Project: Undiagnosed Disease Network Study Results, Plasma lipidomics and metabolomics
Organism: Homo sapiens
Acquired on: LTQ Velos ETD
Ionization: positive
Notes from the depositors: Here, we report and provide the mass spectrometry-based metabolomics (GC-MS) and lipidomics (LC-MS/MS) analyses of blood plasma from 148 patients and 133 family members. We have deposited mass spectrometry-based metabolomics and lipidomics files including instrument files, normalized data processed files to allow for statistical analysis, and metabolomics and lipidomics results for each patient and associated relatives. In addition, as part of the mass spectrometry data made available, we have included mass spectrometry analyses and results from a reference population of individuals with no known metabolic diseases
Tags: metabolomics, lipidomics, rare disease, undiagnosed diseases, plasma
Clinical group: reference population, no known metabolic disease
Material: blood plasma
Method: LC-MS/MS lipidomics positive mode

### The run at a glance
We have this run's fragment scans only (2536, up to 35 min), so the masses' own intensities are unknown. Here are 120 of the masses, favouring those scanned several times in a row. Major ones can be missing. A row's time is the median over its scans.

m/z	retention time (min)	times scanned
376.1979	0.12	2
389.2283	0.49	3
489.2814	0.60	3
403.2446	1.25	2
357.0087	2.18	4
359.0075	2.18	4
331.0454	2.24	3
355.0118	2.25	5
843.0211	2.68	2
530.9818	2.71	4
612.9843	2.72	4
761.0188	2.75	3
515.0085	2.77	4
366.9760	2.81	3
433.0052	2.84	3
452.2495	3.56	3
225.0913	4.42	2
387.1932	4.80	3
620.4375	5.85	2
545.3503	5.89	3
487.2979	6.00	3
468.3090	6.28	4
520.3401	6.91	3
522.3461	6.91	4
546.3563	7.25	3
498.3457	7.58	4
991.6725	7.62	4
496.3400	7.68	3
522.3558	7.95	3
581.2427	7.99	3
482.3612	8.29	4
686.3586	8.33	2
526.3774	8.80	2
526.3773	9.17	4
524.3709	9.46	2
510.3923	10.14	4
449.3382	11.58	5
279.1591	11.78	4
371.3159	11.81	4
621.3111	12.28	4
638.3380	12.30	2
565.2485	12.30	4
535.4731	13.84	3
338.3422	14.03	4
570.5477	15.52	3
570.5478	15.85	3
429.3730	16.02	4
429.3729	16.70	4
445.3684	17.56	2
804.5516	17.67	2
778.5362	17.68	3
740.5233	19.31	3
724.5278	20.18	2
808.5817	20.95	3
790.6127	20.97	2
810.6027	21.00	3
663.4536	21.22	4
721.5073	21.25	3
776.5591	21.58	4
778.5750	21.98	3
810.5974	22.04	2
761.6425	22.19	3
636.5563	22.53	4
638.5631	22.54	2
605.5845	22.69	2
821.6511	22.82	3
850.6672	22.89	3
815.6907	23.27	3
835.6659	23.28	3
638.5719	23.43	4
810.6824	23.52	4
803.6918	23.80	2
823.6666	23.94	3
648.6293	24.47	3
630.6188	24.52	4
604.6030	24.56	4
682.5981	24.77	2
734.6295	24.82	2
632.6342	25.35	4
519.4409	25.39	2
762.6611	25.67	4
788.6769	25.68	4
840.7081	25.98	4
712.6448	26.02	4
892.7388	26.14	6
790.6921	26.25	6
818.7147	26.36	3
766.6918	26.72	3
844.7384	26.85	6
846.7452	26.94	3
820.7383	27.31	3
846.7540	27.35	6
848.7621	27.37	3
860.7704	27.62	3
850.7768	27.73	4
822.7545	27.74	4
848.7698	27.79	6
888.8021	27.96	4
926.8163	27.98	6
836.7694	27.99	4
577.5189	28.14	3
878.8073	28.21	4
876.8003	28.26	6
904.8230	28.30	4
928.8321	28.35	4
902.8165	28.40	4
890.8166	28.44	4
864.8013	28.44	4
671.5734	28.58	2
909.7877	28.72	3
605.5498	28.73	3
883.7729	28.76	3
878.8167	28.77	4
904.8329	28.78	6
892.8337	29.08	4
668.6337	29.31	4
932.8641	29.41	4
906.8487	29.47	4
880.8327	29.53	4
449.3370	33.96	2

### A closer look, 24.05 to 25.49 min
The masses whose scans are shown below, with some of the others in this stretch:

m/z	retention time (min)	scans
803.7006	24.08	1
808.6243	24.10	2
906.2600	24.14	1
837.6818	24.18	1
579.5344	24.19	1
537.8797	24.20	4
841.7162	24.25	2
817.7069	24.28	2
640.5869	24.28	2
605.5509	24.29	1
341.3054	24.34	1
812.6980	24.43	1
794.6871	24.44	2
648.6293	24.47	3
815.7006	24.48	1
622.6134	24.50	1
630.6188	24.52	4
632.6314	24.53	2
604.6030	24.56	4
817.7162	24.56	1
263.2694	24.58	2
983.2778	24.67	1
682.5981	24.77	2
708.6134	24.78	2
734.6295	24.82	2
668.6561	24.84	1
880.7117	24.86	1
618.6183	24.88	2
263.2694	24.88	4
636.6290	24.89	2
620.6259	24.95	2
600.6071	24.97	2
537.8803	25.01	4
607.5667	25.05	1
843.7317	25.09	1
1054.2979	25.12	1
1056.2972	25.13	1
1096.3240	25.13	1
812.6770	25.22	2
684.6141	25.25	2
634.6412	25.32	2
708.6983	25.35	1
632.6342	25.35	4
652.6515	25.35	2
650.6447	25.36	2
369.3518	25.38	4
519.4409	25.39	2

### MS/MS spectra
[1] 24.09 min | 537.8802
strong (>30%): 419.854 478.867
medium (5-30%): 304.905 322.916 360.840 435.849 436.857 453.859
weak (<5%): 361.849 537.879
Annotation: Likely inorganic or metal-containing ion. Confidence 0.80.

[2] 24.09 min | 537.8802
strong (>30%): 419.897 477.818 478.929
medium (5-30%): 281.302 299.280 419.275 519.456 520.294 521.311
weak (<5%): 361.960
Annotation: Likely inorganic or metal-containing ion. Confidence 0.80.

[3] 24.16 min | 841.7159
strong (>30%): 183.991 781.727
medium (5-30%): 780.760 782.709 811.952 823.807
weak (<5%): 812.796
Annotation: Ion formula probably C49H98N2O6P+. A better scan would help confirm this.

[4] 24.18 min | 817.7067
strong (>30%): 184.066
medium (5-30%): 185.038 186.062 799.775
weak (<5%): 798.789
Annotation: Ion formula probably C47H96N2O6P+. What was isolated is the M+2 isotope of that ion.

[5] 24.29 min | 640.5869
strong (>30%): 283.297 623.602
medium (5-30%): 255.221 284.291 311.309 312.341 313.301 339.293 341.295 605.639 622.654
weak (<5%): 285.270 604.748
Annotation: Ion formula probably C39H78NO5+.

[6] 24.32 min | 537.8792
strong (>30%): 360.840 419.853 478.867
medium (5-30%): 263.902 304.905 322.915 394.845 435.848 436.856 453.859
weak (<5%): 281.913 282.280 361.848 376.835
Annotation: Likely inorganic or metal-containing ion. Confidence 0.80.

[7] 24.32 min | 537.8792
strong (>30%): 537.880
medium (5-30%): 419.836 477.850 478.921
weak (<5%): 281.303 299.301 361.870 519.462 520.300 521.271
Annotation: Likely inorganic or metal-containing ion. Confidence 0.65.

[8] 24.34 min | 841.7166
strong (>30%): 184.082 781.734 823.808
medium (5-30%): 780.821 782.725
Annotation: Ion formula probably C49H98N2O6P+. A better scan would help confirm this.

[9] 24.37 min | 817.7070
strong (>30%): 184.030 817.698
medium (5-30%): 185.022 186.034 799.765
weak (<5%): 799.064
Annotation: Ion formula probably C47H96N2O6P+. What was isolated is the M+2 isotope of that ion.

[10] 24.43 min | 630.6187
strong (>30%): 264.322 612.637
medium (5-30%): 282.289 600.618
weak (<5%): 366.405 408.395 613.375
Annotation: Likely inorganic or metal-containing ion. Confidence 0.80.

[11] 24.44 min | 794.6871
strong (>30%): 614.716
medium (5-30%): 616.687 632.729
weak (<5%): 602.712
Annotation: Composition C48H92NO7+; not identified further. A better scan would help confirm this. Some main peaks are unassigned, so the spectrum may be mixed.

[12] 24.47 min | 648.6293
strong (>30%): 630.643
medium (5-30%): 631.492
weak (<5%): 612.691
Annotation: Composition C42H82NO3+; not identified further. A better scan would help confirm this. Some main peaks are unassigned, so the spectrum may be mixed.

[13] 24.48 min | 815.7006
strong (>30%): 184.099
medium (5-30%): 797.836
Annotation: Likely the lipid SM 42:1;O2 (C47H95N2O6P, [M+H]+). Confidence 0.78.
Assigned peaks:
- 184.099 = C12H12N2+•

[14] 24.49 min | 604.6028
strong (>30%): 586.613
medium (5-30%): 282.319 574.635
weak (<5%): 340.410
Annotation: Composition C40H78NO2+; not identified further. A better scan would help confirm this. Some main peaks are unassigned, so the spectrum may be mixed.

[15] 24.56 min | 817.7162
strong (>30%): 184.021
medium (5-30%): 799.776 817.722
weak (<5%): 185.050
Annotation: Ion formula probably C47H98N2O6P+. A better scan would help confirm this. Some main peaks are unassigned, so the spectrum may be mixed.

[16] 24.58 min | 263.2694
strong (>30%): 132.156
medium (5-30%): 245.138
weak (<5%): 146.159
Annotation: Ion formula probably C14H35N2O2+. A better scan would help confirm this.

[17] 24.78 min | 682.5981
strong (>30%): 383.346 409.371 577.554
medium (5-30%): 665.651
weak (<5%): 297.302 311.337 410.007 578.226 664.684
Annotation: Composition C41H80NO6+; not identified further. A better scan would help confirm this.

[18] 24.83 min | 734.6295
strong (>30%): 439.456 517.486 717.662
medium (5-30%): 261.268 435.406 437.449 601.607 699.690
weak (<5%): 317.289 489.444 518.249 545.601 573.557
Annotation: Composition C45H84NO6+; not identified further. A better scan would help confirm this.

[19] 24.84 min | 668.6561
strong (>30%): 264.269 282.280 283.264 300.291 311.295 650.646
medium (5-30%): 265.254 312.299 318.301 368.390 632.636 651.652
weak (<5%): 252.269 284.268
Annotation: Likely the lipid Cer 42:0;O3 (C42H85NO4, [M+H]+). Confidence 0.75.
Assigned peaks:
- 650.646 = C42H84NO3+ loss of H2O
- 632.636 = C42H82NO2+ loss of 2 H2O
- 368.390 = C24H50NO+
- 318.301 = C18H40NO3+
- 311.295 = C20H39O2+
- 300.291 = C18H38NO2+
- 283.264 = C18H35O2+
- 282.280 = C18H36NO+
- 265.254 = C18H33O+
- 264.269 = C18H34N+
- 252.269 = C17H34N+

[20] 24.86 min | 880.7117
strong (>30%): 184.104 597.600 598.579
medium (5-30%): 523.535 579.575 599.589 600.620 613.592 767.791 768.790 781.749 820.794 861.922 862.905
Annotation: Likely the lipid PC O-44:4 (C52H98NO7P, [M+H]+). A better scan would help confirm this. Confidence 0.71.
Assigned peaks:
- 613.592 = C42H77O2+
- 598.579 = C37H76NO4+

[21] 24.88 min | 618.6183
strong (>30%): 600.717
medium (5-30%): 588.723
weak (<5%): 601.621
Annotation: Composition C41H80NO2+; not identified further. A better scan would help confirm this. Some main peaks are unassigned, so the spectrum may be mixed.

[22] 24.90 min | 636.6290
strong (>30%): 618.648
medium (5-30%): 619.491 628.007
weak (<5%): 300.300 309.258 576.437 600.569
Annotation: Composition C41H82NO3+; not identified further. A better scan would help confirm this. Some main peaks are unassigned, so the spectrum may be mixed.

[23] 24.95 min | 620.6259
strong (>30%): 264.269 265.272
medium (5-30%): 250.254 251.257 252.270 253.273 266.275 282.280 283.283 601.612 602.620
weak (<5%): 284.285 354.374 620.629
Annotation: Ion formula probably C41H80NO2+. What was isolated is the M+2 isotope of that ion.

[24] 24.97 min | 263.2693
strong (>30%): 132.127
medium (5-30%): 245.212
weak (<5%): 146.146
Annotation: Ion formula probably C14H35N2O2+. A better scan would help confirm this. Some main peaks are unassigned, so the spectrum may be mixed.

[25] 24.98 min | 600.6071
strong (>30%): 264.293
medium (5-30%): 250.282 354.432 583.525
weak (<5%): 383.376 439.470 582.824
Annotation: Ion formula probably C41H78NO+. A better scan would help confirm this. Some main peaks are unassigned, so the spectrum may be mixed.

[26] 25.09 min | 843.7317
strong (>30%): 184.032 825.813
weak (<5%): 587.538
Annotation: Ion formula probably C49H100N2O6P+.

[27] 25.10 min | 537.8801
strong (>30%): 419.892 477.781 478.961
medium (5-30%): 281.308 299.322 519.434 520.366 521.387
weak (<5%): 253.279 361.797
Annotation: Likely inorganic or metal-containing ion. A better scan would help confirm this. Confidence 0.78.

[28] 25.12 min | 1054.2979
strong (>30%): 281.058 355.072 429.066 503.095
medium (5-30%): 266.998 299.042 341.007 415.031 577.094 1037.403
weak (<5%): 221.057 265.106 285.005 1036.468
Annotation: Likely siloxane background ion. A better scan would help confirm this. Confidence 0.93.

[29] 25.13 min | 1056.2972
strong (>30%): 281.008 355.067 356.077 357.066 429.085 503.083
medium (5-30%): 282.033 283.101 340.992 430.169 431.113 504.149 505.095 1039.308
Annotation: Likely siloxane background ion. A better scan would help confirm this. Confidence 0.93.

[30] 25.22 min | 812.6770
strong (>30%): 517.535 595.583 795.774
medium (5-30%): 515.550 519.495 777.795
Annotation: Ion formula probably C51H90NO6+. Some main peaks are unassigned, so the spectrum may be mixed.

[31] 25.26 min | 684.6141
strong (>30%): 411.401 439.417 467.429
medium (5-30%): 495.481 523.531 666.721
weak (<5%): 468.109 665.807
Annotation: Ion formula probably C41H82NO6+. A better scan would help confirm this.

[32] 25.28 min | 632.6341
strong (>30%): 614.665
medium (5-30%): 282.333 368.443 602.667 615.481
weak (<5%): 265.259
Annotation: Likely inorganic or metal-containing ion. Confidence 0.80.

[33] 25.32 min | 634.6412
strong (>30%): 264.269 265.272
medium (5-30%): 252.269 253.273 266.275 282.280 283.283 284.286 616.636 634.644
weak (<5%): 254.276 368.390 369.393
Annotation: Ion formula probably C42H82NO2+. What was isolated is the M+2 isotope of that ion.

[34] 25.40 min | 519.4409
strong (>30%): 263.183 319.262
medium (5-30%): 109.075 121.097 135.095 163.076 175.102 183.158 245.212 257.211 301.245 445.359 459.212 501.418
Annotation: Ion formula probably C33H59O4+.

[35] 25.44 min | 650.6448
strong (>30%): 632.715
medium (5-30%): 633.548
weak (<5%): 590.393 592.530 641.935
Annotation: Ion formula probably C42H84NO3+. This ion alone may not settle the call. Some main peaks are unassigned, so the spectrum may be mixed.

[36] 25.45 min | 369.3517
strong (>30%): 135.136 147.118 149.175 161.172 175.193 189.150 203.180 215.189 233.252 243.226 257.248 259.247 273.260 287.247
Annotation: Composition C27H45+; not identified further. A better scan would help confirm this. Some main peaks are unassigned, so the spectrum may be mixed.

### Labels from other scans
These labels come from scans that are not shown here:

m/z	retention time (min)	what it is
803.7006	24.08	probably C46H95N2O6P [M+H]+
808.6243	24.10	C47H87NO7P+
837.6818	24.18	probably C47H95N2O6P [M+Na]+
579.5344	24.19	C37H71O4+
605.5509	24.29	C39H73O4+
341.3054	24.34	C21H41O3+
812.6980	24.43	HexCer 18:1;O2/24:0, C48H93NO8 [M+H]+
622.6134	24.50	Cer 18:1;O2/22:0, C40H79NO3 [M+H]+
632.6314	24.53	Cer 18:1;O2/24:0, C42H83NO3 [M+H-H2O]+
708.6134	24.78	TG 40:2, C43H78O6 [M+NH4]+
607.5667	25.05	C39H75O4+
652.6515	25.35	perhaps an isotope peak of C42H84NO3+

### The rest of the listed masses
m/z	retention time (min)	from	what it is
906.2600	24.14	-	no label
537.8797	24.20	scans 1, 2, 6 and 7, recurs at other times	probably an inorganic or metal-containing ion (perhaps background, or a peak's tail)
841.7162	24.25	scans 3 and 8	tentatively C49H98N2O6P+
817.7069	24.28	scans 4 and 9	perhaps an isotope peak of C47H96N2O6P+
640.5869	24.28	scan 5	tentatively C39H78NO5+
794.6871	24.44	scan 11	probably C48H92NO7+ (the spectrum may be mixed)
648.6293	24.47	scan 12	probably C42H82NO3+ (the spectrum may be mixed)
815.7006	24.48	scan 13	likely SM 42:1;O2, C47H95N2O6P [M+H]+
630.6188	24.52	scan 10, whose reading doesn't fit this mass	no label
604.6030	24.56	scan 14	probably C40H78NO2+ (the spectrum may be mixed)
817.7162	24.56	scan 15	tentatively C47H98N2O6P+ (the spectrum may be mixed)
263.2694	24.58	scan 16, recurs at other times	tentatively C14H35N2O2+ (perhaps background, or a peak's tail)
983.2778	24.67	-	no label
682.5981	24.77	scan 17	probably C41H80NO6+
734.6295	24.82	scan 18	probably C45H84NO6+
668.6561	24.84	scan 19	likely Cer 42:0;O3, C42H85NO4 [M+H]+
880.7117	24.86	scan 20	likely PC O-44:4, C52H98NO7P [M+H]+
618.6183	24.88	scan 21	probably C41H80NO2+ (the spectrum may be mixed)
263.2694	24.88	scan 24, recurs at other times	tentatively C14H35N2O2+ (the spectrum may be mixed) (perhaps background, or a peak's tail)
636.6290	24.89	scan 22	probably C41H82NO3+ (the spectrum may be mixed)
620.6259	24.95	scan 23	perhaps an isotope peak of C41H80NO2+
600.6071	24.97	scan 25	tentatively C41H78NO+ (the spectrum may be mixed)
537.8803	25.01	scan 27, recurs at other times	probably an inorganic or metal-containing ion (perhaps background, or a peak's tail)
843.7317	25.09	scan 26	tentatively C49H100N2O6P+
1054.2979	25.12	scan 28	probably a siloxane background ion
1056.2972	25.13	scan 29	probably a siloxane background ion
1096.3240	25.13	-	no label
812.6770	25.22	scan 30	tentatively C51H90NO6+ (the spectrum may be mixed)
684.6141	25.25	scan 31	tentatively C41H82NO6+
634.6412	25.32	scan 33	perhaps an isotope peak of C42H82NO2+
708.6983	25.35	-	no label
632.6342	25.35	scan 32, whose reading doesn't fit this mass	no label
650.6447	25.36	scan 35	tentatively C42H84NO3+ (the spectrum may be mixed)
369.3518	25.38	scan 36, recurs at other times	probably C27H45+ (the spectrum may be mixed) (perhaps background, or a peak's tail)
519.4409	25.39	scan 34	tentatively C33H59O4+